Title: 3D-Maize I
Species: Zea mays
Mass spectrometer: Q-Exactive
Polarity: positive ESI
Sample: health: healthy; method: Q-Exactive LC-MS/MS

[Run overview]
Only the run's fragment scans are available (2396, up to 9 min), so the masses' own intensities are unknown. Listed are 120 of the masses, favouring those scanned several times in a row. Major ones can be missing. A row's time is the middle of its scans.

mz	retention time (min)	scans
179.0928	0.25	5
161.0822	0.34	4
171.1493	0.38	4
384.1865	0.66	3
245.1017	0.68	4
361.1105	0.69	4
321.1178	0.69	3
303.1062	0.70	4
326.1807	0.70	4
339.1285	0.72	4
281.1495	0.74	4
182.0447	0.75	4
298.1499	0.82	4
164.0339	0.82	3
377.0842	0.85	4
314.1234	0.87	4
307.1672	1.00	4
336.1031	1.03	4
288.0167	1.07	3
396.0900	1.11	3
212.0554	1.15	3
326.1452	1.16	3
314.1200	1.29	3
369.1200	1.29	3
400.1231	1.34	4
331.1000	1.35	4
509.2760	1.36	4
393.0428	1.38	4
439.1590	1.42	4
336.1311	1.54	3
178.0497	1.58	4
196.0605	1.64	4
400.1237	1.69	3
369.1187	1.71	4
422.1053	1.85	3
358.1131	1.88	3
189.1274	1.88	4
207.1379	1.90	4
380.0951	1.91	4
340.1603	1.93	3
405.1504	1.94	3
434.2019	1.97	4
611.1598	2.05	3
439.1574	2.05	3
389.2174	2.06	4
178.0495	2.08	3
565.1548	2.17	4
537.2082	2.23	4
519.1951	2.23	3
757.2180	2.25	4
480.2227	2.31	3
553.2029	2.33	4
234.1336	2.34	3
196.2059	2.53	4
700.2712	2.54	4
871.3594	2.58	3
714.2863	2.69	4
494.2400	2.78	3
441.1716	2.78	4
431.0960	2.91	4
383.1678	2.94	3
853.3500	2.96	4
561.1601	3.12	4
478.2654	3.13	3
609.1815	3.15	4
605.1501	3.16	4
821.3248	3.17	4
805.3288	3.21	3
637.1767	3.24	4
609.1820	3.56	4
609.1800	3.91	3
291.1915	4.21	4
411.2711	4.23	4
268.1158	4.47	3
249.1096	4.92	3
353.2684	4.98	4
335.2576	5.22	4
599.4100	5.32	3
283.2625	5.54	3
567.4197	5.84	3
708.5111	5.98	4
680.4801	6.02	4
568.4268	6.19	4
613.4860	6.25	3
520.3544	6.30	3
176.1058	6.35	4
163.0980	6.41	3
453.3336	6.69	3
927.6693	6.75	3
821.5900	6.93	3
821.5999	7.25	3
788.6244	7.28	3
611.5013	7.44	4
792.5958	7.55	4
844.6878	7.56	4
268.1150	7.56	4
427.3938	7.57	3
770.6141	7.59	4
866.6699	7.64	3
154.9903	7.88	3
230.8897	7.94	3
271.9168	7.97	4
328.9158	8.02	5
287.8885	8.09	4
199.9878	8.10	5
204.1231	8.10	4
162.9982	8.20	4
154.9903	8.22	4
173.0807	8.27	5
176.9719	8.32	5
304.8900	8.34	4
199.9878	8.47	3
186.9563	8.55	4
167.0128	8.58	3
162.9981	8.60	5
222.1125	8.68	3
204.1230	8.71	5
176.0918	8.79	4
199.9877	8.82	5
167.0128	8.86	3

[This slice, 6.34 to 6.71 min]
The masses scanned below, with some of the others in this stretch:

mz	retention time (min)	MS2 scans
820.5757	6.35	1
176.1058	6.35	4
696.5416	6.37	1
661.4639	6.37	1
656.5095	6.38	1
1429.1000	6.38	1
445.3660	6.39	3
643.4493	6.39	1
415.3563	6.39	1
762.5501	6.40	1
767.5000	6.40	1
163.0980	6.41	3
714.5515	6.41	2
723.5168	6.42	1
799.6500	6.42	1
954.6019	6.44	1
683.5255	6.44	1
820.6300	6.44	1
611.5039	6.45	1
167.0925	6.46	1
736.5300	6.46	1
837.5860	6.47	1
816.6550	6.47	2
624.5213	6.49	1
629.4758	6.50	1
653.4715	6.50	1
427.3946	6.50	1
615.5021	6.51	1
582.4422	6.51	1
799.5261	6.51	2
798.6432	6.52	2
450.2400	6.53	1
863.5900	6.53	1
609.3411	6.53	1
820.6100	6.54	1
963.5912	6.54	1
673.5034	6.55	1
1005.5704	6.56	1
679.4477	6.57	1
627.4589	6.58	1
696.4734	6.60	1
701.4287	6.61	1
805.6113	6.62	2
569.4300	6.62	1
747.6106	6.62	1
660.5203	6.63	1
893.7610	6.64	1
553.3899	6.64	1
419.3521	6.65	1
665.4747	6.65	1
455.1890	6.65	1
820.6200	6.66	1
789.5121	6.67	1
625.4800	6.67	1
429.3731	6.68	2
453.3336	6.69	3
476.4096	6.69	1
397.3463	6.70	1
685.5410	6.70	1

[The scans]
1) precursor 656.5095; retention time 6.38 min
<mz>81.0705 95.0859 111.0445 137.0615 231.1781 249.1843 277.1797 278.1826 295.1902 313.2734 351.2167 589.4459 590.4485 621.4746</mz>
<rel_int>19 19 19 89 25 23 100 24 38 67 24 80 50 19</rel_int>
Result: Likely formula C37H66O8 ([M+NH4]+, ion C37H70NO8+). Confidence 0.97.
Peak assignments:
  81.0705 = C6H9+
  95.0859 = C7H11+
  111.0445 = C6H7O2+
  249.1843 = C16H25O2+
  277.1797 = C17H25O3+
  295.1902 = C17H27O4+
  313.2734 = C19H37O3+
  351.2167 = C20H31O5+
  589.4459 = C36H61O6+
  621.4746 = C37H65O7+

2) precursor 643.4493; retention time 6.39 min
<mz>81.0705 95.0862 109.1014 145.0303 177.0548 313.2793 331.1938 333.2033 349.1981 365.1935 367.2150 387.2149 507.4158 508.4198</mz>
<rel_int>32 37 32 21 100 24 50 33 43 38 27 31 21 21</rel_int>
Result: Low-mass fragments fit 109.1014 C8H13+, 95.0862 C7H11+, 81.0705 C6H9+.

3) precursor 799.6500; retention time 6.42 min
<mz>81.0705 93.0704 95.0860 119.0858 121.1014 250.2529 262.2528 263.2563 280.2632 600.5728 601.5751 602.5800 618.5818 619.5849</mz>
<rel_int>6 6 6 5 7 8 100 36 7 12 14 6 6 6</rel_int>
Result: Probably HexCer 40:2;O3, C46H87NO9, as [M+H]+. What was isolated is the M+1 isotope of that ion. Confidence 0.83.

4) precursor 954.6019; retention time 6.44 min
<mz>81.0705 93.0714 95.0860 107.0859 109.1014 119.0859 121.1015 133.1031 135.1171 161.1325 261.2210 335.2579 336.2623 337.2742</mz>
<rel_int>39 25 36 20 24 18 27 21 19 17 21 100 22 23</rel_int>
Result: Low-mass fragments fit 161.1325 C12H17+, 135.1171 C10H15+, 121.1015 C9H13+, 119.0859 C9H11+, 109.1014 C8H13+, 107.0859 C8H11+, 95.0860 C7H11+, 81.0705 C6H9+.

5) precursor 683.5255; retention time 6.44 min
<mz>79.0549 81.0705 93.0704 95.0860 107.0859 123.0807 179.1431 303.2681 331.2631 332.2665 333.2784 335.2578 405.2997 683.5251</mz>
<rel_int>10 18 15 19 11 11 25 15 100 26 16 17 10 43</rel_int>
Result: Tentative formulas, best first: C43H71O6+, score 0.78. If right, neutral C43H70O6, [M+H]+. Assuming C43H71O6+: assigned product ions: 405.2997 C25H41O4+, 335.2578 C21H35O3+, 333.2784 C22H37O2+, 331.2631 C22H35O2+, 303.2681 C21H35O+, 179.1431 C12H19O+, 123.0807 C8H11O+, 107.0859 C8H11+, 95.0860 C7H11+, 93.0704 C7H9+, 81.0705 C6H9+, 79.0549 C6H7+. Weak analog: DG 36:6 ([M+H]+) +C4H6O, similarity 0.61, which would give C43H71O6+.

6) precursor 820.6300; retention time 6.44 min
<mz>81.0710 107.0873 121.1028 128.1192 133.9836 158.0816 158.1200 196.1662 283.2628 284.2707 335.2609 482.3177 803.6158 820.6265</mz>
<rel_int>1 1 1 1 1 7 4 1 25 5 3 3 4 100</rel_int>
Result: Probably HexCer 40:2;O3, C46H87NO9, as [M+Na]+. Another ion of the same compound would help confirm this. Confidence 0.89.
Peak assignments:
  81.0710 = C6H9+
  158.0816 = C7H12NO3+
  283.2628 = C18H35O2+
  335.2609 = C24H33N+•
  820.6265 = C46H87NNaO9+ (precursor)

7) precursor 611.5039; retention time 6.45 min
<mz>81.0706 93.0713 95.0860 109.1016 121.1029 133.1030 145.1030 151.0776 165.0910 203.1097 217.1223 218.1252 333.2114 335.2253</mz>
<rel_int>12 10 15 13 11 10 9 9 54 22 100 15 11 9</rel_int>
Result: Best ion formula, uncertain: C40H67O4+. Confidence 0.84.
Peak assignments:
  81.0706 = C6H9+
  95.0860 = C7H11+
  109.1016 = C8H13+
  165.0910 = C10H13O2+
  217.1223 = C14H17O2+

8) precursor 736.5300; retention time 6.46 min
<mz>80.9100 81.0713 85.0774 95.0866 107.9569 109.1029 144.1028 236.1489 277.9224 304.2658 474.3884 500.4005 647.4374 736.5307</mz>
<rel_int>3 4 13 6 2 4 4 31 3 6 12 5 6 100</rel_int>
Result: Best ion formula, uncertain: C40H75NNaO9+. A better scan would help confirm this. Confidence 0.69.
Peak assignments:
  95.0866 = C7H11+
  144.1028 = C7H14NO2+
  236.1489 = C10H22NO5+
  736.5307 = C40H75NNaO9+ (precursor)

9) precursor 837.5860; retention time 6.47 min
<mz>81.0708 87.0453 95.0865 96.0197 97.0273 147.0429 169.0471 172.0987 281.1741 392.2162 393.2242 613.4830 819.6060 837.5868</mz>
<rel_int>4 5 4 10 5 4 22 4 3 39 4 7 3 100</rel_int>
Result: Best ion formula, uncertain: C46H86KO10+. Another ion of the same compound would help confirm this.

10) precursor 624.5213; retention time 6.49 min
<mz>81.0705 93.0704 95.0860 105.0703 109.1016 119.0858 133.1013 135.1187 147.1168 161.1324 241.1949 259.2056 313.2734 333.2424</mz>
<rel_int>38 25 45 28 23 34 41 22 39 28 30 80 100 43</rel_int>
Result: Best ion formula, uncertain: C37H70NO6+.
Peak assignments:
  81.0705 = C6H9+
  93.0704 = C7H9+
  95.0860 = C7H11+
  105.0703 = C8H9+
  109.1016 = C8H13+
  119.0858 = C9H11+
  133.1013 = C10H13+
  147.1168 = C11H15+
  161.1324 = C12H17+
  241.1949 = C18H25+
  259.2056 = C18H27O+
  313.2734 = C19H37O3+
  333.2424 = C21H33O3+

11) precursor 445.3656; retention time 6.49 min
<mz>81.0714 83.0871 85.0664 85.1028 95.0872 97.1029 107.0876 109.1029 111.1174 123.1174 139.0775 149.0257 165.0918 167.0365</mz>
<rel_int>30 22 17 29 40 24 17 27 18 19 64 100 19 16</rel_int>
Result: Best ion formula, uncertain: C29H49O3+. A better scan would help confirm this. Some main peaks are unassigned, so the spectrum may be mixed.

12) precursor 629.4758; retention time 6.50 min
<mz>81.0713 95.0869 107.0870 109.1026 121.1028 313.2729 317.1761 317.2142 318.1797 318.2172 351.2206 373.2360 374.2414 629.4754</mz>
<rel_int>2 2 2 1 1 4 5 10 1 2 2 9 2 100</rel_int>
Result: Ion formula C37H66NaO6+; adduct and structure open.

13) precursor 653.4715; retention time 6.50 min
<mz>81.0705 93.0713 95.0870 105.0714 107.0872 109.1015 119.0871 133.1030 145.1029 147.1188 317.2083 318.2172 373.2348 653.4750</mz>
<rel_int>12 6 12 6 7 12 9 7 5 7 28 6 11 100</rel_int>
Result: Best ion formula, uncertain: C39H66NaO6+.
Peak assignments:
  81.0705 = C6H9+
  109.1015 = C8H13+
  317.2083 = C18H30NaO3+
  373.2348 = C21H34NaO4+
  653.4750 = C39H66NaO6+ (precursor)

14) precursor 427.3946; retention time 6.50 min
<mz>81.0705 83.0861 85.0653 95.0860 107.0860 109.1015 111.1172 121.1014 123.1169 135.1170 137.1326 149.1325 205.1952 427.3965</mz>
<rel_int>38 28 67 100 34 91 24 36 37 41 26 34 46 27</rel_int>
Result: Likely formula C30H50O ([M+H]+, ion C30H51O+). Confidence 0.93. Likely class: Prenol lipids.
Peak assignments:
  81.0705 = C6H9+
  83.0861 = C6H11+
  85.0653 = C5H9O+
  95.0860 = C7H11+
  107.0860 = C8H11+
  109.1015 = C8H13+
  111.1172 = C8H15+
  121.1014 = C9H13+
  123.1169 = C9H15+
  135.1170 = C10H15+
  137.1326 = C10H17+
  149.1325 = C11H17+
  205.1952 = C15H25+
  427.3965 = C30H51O+ (precursor)
Structure candidates for C30H50O [M+H]+, most likely first:
  Friedelin, CC1C(=O)CCC2C1(C)CCC1C2(C)CCC2(C)C3CC(C)(C)CCC3(C)CCC12C, p=0.48
  Germanicol, CC1(C)C=C2C3CCC4C5(C)CCC(O)C(C)(C)C5CCC4(C)C3(C)CCC2(C)CC1, p=0.08
  CC1C(=O)CCC2C1(C)CCC1(C)C3(C)CCC4(C)CCC(C)(C)CC4C3CCC21C, p=0.05
  CC1CC(C)(C)CC2C1CCC1(C)C3CCC4(C)C(C)C(=O)CCC4C3(C)CCC21C, p=0.03
  not listed, p=0.36

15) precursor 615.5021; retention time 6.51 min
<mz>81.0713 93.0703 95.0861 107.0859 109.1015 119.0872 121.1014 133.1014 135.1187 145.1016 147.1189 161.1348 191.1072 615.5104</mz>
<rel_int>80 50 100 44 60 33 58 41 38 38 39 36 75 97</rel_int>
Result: Low-mass fragments fit 145.1016 C11H13+, 133.1014 C10H13+, 121.1014 C9H13+, 109.1015 C8H13+, 107.0859 C8H11+, 95.0861 C7H11+, 93.0703 C7H9+.

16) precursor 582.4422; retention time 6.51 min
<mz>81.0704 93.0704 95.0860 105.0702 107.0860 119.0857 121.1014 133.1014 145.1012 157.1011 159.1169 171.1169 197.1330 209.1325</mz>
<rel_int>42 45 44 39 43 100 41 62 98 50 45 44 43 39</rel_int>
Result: Low-mass fragments fit 171.1169 C13H15+, 159.1169 C12H15+, 157.1011 C12H13+, 145.1012 C11H13+, 133.1014 C10H13+, 121.1014 C9H13+, 119.0857 C9H11+, 107.0860 C8H11+, 105.0702 C8H9+, 95.0860 C7H11+, 93.0704 C7H9+, 81.0704 C6H9+. Tentative formulas, best first: C39H56N3O+, score 0.13.

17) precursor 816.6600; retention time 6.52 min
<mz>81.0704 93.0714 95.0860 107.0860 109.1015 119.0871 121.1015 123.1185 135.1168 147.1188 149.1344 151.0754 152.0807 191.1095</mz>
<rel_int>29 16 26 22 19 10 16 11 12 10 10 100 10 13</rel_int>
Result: Best ion formula, uncertain: C46H90NO10+. A better scan would help confirm this. Confidence 0.74.
Peak assignments:
  81.0704 = C6H9+
  95.0860 = C7H11+
  107.0860 = C8H11+
  109.1015 = C8H13+
  121.1015 = C9H13+
  135.1168 = C10H15+
  151.0754 = C9H11O2+

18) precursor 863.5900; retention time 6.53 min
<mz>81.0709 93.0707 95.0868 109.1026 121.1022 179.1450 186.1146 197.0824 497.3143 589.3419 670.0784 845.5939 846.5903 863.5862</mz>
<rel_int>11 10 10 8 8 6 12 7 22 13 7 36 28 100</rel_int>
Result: Low-mass fragments fit 121.1022 C9H13+, 93.0707 C7H9+.

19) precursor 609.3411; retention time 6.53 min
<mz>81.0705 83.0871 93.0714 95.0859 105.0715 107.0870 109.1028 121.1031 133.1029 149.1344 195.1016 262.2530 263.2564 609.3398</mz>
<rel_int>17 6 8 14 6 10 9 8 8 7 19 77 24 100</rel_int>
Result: Best ion formula, uncertain: C34H50NaO8+. A better scan would help confirm this.

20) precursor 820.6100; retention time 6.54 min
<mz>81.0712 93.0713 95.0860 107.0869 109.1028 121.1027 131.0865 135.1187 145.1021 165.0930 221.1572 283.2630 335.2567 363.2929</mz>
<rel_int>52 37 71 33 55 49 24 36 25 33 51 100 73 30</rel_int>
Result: Low-mass fragments fit 145.1021 C11H13+, 131.0865 C10H11+, 95.0860 C7H11+.

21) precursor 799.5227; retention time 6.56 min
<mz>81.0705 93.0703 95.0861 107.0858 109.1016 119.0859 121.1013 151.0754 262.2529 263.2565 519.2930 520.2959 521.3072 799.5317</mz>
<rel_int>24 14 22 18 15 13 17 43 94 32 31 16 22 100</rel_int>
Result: Low-mass fragments fit 121.1013 C9H13+, 119.0859 C9H11+, 109.1016 C8H13+, 107.0858 C8H11+, 95.0861 C7H11+, 93.0703 C7H9+, 81.0705 C6H9+.

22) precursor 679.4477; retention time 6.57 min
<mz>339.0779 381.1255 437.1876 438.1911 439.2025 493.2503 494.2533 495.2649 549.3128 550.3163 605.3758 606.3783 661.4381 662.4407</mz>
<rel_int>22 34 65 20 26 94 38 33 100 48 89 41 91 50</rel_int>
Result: Best ion formula, uncertain: C42H64O5P+. A better scan would help confirm this. Confidence 0.65.
Peak assignments:
  339.0779 = C19H16O4P+
  381.1255 = C22H22O4P+
  437.1876 = C26H30O4P+
  439.2025 = C26H32O4P+
  493.2503 = C30H38O4P+
  495.2649 = C30H40O4P+
  549.3128 = C34H46O4P+
  605.3758 = C38H54O4P+
  661.4381 = C42H62O4P+

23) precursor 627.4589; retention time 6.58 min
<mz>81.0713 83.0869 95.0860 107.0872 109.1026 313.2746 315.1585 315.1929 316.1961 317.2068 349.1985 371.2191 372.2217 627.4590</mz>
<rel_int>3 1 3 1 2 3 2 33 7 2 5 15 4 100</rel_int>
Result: Best ion formula, uncertain: C37H64NaO6+.
Peak assignments:
  95.0860 = C7H11+
  313.2746 = C19H37O3+
  315.1929 = C18H28NaO3+
  349.1985 = C18H30NaO5+
  371.2191 = C21H32NaO4+
  627.4590 = C37H64NaO6+ (precursor)

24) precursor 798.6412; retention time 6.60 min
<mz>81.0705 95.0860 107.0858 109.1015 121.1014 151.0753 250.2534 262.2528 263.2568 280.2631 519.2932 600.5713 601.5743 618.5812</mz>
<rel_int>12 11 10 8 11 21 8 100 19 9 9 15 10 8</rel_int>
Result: Likely formula C46H87NO9 ([M+H]+, ion C46H88NO9+). Confidence 0.94. Likely class: Sphingolipids.
Peak assignments:
  81.0705 = C6H9+
  95.0860 = C7H11+
  107.0858 = C8H11+
  109.1015 = C8H13+
  121.1014 = C9H13+
  151.0753 = C9H11O2+
  250.2534 = C17H32N+
  262.2528 = C18H32N+
  280.2631 = C18H34NO+
  600.5713 = C40H74NO2+
  601.5743 = C44H73+
  618.5812 = C40H76NO3+

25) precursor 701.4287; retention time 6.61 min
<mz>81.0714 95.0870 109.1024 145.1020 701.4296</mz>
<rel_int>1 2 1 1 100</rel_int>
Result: Best ion formula, uncertain: C42H63NaO5P+. Another ion of the same compound would help confirm this.

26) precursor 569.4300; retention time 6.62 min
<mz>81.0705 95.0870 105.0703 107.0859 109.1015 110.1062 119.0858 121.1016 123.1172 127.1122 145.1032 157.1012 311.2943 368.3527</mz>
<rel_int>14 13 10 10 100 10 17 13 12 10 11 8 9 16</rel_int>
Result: Low-mass fragments fit 157.1012 C12H13+, 127.1122 C8H15O+, 123.1172 C9H15+, 121.1016 C9H13+, 119.0858 C9H11+, 109.1015 C8H13+, 107.0859 C8H11+, 105.0703 C8H9+, 81.0705 C6H9+.

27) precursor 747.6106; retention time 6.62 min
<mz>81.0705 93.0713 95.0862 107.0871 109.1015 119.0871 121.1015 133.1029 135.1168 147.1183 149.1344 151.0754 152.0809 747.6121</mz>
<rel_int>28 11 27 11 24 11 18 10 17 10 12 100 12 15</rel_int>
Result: Low-mass fragments fit 135.1168 C10H15+, 121.1015 C9H13+, 109.1015 C8H13+, 95.0862 C7H11+, 81.0705 C6H9+.

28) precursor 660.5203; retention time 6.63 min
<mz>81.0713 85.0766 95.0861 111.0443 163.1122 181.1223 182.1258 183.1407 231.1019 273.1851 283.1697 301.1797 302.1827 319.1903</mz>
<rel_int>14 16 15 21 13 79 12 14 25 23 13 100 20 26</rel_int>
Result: Best ion formula, uncertain: C40H70NO6+. Confidence 0.59.
Peak assignments:
  95.0861 = C7H11+
  111.0443 = C6H7O2+
  163.1122 = C11H15O+
  181.1223 = C11H17O2+
  231.1019 = C14H15O3+
  273.1851 = C18H25O2+
  283.1697 = C19H23O2+
  301.1797 = C19H25O3+
  319.1903 = C19H27O4+
Structure candidates for C40H66O6 [M+NH4]+, most likely first:
  Cc1c(C)c2c(c(C)c1OCC(=O)CC(CCC(=O)C(C)C)C(=O)O)CCC(C)(CCCC(C)CCCC(C)CCCC(C)C)O2, p=0.11
  not listed, p=0.89

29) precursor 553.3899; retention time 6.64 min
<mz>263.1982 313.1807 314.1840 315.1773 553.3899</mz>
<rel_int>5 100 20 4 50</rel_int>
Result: Likely formula C30H58O5S ([M+Na]+, ion C30H58NaO5S+). Confidence 0.71.
Peak assignments:
  263.1982 = C15H28NaO2+
  313.1807 = C15H30NaO3S+
  553.3899 = C30H58NaO5S+ (precursor)
Structure candidates for C30H58O5S [M+Na]+, most likely first:
  Didodecyl 3,3'-sulphinylbispropionate, CCCCCCCCCCCCOC(=O)CC[S+]([O-])CCC(=O)OCCCCCCCCCCCC, p=0.37
  not listed, p=0.63

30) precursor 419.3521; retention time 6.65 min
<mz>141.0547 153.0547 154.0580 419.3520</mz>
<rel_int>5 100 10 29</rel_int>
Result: Likely formula C27H46O3 ([M+H]+, ion C27H47O3+). Confidence 0.91.
Peak assignments:
  141.0547 = C7H9O3+
  153.0547 = C8H9O3+
  419.3520 = C27H47O3+ (precursor)
Structure candidates for C27H46O3 [M+H]+, most likely first:
  CCCCCCCCCCCCCCCCCCCCC1=CC(=O)C=C(OC)C1=O (in silico), p=0.08
  COc1c(O)cc(O)cc1CCC(C)CCCC(C)CCCC(C)CCC=C(C)C, p=0.04
  not listed, p=0.88

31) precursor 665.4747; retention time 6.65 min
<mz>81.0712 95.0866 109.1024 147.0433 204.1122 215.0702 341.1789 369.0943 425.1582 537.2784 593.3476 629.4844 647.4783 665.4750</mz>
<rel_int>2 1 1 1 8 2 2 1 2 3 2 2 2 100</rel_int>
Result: Unknown.

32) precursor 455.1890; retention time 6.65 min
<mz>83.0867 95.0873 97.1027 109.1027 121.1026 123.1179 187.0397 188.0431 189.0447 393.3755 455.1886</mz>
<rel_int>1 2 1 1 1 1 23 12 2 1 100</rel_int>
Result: [M+Na]+ of C20H32O10; best candidate, uncertain: 1,4,7,14,17,20-hexaoxacyclohexacosane-8,13,21,26-tetrone, O=C1CCCCC(=O)OCCOCCOC(=O)CCCCC(=O)OCCOCCO1. Confidence 0.58. Likely class: Carboxylic acids and derivatives. Another ion of the same compound would help confirm this.
Peak assignments:
  187.0397 = C11H7O3+
  455.1886 = C20H32NaO10+ (precursor)

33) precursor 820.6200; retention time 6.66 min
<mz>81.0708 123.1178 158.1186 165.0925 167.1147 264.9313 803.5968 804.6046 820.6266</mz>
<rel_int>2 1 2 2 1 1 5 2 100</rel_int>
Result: Best ion formula, uncertain: C48H87NO7P+. A better scan would help confirm this. Confidence 0.77.
Peak assignments:
  81.0708 = C6H9+
  123.1178 = C9H15+
  158.1186 = C8H16NO2+
  803.5968 = C48H84O7P+
  804.6046 = C48H85O7P+•
  820.6266 = C48H87NO7P+ (precursor)

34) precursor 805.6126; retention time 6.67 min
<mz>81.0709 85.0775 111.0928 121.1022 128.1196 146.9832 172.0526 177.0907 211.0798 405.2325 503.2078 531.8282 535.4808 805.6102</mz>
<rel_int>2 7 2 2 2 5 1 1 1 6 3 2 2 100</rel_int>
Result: Low-mass fragments fit 121.1022 C9H13+, 111.0928 C6H11N2+.

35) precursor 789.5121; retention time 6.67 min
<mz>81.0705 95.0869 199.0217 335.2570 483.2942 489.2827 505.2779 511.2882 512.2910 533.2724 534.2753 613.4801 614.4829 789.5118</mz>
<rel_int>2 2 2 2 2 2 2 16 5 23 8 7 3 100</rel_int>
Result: Mass differences fit C6H8O6 to 613.4801. Low-mass fragments fit 81.0705 C6H9+.

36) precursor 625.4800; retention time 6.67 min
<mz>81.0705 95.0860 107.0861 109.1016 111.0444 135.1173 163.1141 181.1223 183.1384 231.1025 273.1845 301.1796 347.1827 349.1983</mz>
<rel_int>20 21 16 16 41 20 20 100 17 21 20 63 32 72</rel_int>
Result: Low-mass fragments fit 135.1173 C10H15+, 111.0444 C6H7O2+, 109.1016 C8H13+, 107.0861 C8H11+, 95.0860 C7H11+, 81.0705 C6H9+. Tentative formulas, best first: C35H65N2O7+, score 0.21.

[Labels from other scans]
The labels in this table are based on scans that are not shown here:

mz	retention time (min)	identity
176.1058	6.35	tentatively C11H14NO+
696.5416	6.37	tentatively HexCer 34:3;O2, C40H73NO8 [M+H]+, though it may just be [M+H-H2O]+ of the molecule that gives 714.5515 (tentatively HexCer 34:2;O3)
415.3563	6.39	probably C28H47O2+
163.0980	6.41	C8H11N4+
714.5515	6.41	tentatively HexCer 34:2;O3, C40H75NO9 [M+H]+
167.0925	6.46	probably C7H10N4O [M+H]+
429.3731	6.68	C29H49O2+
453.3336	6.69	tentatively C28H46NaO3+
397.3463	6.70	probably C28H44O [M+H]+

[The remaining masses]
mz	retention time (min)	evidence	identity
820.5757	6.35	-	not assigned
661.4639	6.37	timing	probably [M+Na]+ of the molecule that gives 656.5095 (C37H66O8)
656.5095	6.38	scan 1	probably C37H66O8 [M+NH4]+
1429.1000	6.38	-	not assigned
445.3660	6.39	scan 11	tentatively C29H49O3+ (the spectrum may be mixed)
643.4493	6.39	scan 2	not assigned
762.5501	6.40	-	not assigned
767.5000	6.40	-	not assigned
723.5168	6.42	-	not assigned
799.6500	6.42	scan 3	perhaps an isotope peak of C46H88NO9+
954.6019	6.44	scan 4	not assigned
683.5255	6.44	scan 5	not assigned
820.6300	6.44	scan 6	likely HexCer 40:2;O3, C46H87NO9 [M+Na]+
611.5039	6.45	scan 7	tentatively C40H67O4+
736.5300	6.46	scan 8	tentatively C40H75NNaO9+
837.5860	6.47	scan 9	tentatively C46H86KO10+
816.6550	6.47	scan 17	tentatively C46H90NO10+
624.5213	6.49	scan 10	tentatively C37H70NO6+
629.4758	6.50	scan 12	probably C37H66NaO6+
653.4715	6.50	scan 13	tentatively C39H66NaO6+
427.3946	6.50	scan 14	probably C30H50O [M+H]+
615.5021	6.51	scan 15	not assigned
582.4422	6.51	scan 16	not assigned
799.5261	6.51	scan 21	not assigned
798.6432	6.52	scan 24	probably C46H87NO9 [M+H]+
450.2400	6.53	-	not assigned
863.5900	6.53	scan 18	not assigned
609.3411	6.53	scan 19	tentatively C34H50NaO8+
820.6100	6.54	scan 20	not assigned
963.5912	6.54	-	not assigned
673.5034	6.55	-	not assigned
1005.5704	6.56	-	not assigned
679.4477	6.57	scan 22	tentatively C42H64O5P+
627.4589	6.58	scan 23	tentatively C37H64NaO6+
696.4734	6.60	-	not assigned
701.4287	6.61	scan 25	tentatively C42H63NaO5P+
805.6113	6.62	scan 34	not assigned
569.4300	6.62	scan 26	not assigned
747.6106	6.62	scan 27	not assigned
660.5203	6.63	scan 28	tentatively C40H70NO6+
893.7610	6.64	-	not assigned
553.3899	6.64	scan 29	probably C30H58O5S [M+Na]+
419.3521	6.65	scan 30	probably C27H46O3 [M+H]+
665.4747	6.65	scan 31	not assigned
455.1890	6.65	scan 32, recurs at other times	tentatively 1,4,7,14,17,20-hexaoxacyclohexacosane-8,13,21,26-tetrone, C20H32O10 [M+Na]+, usually a lab contaminant (perhaps background, or a peak's tail)
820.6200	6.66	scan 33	tentatively C48H87NO7P+
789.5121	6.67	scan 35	not assigned
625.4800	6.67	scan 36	not assigned
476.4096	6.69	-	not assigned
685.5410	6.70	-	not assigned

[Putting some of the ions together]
- At 6.38 min, 2 masses probably come from one molecule, C37H66O8: 656.5095 [M+NH4]+ and 661.4639 [M+Na]+.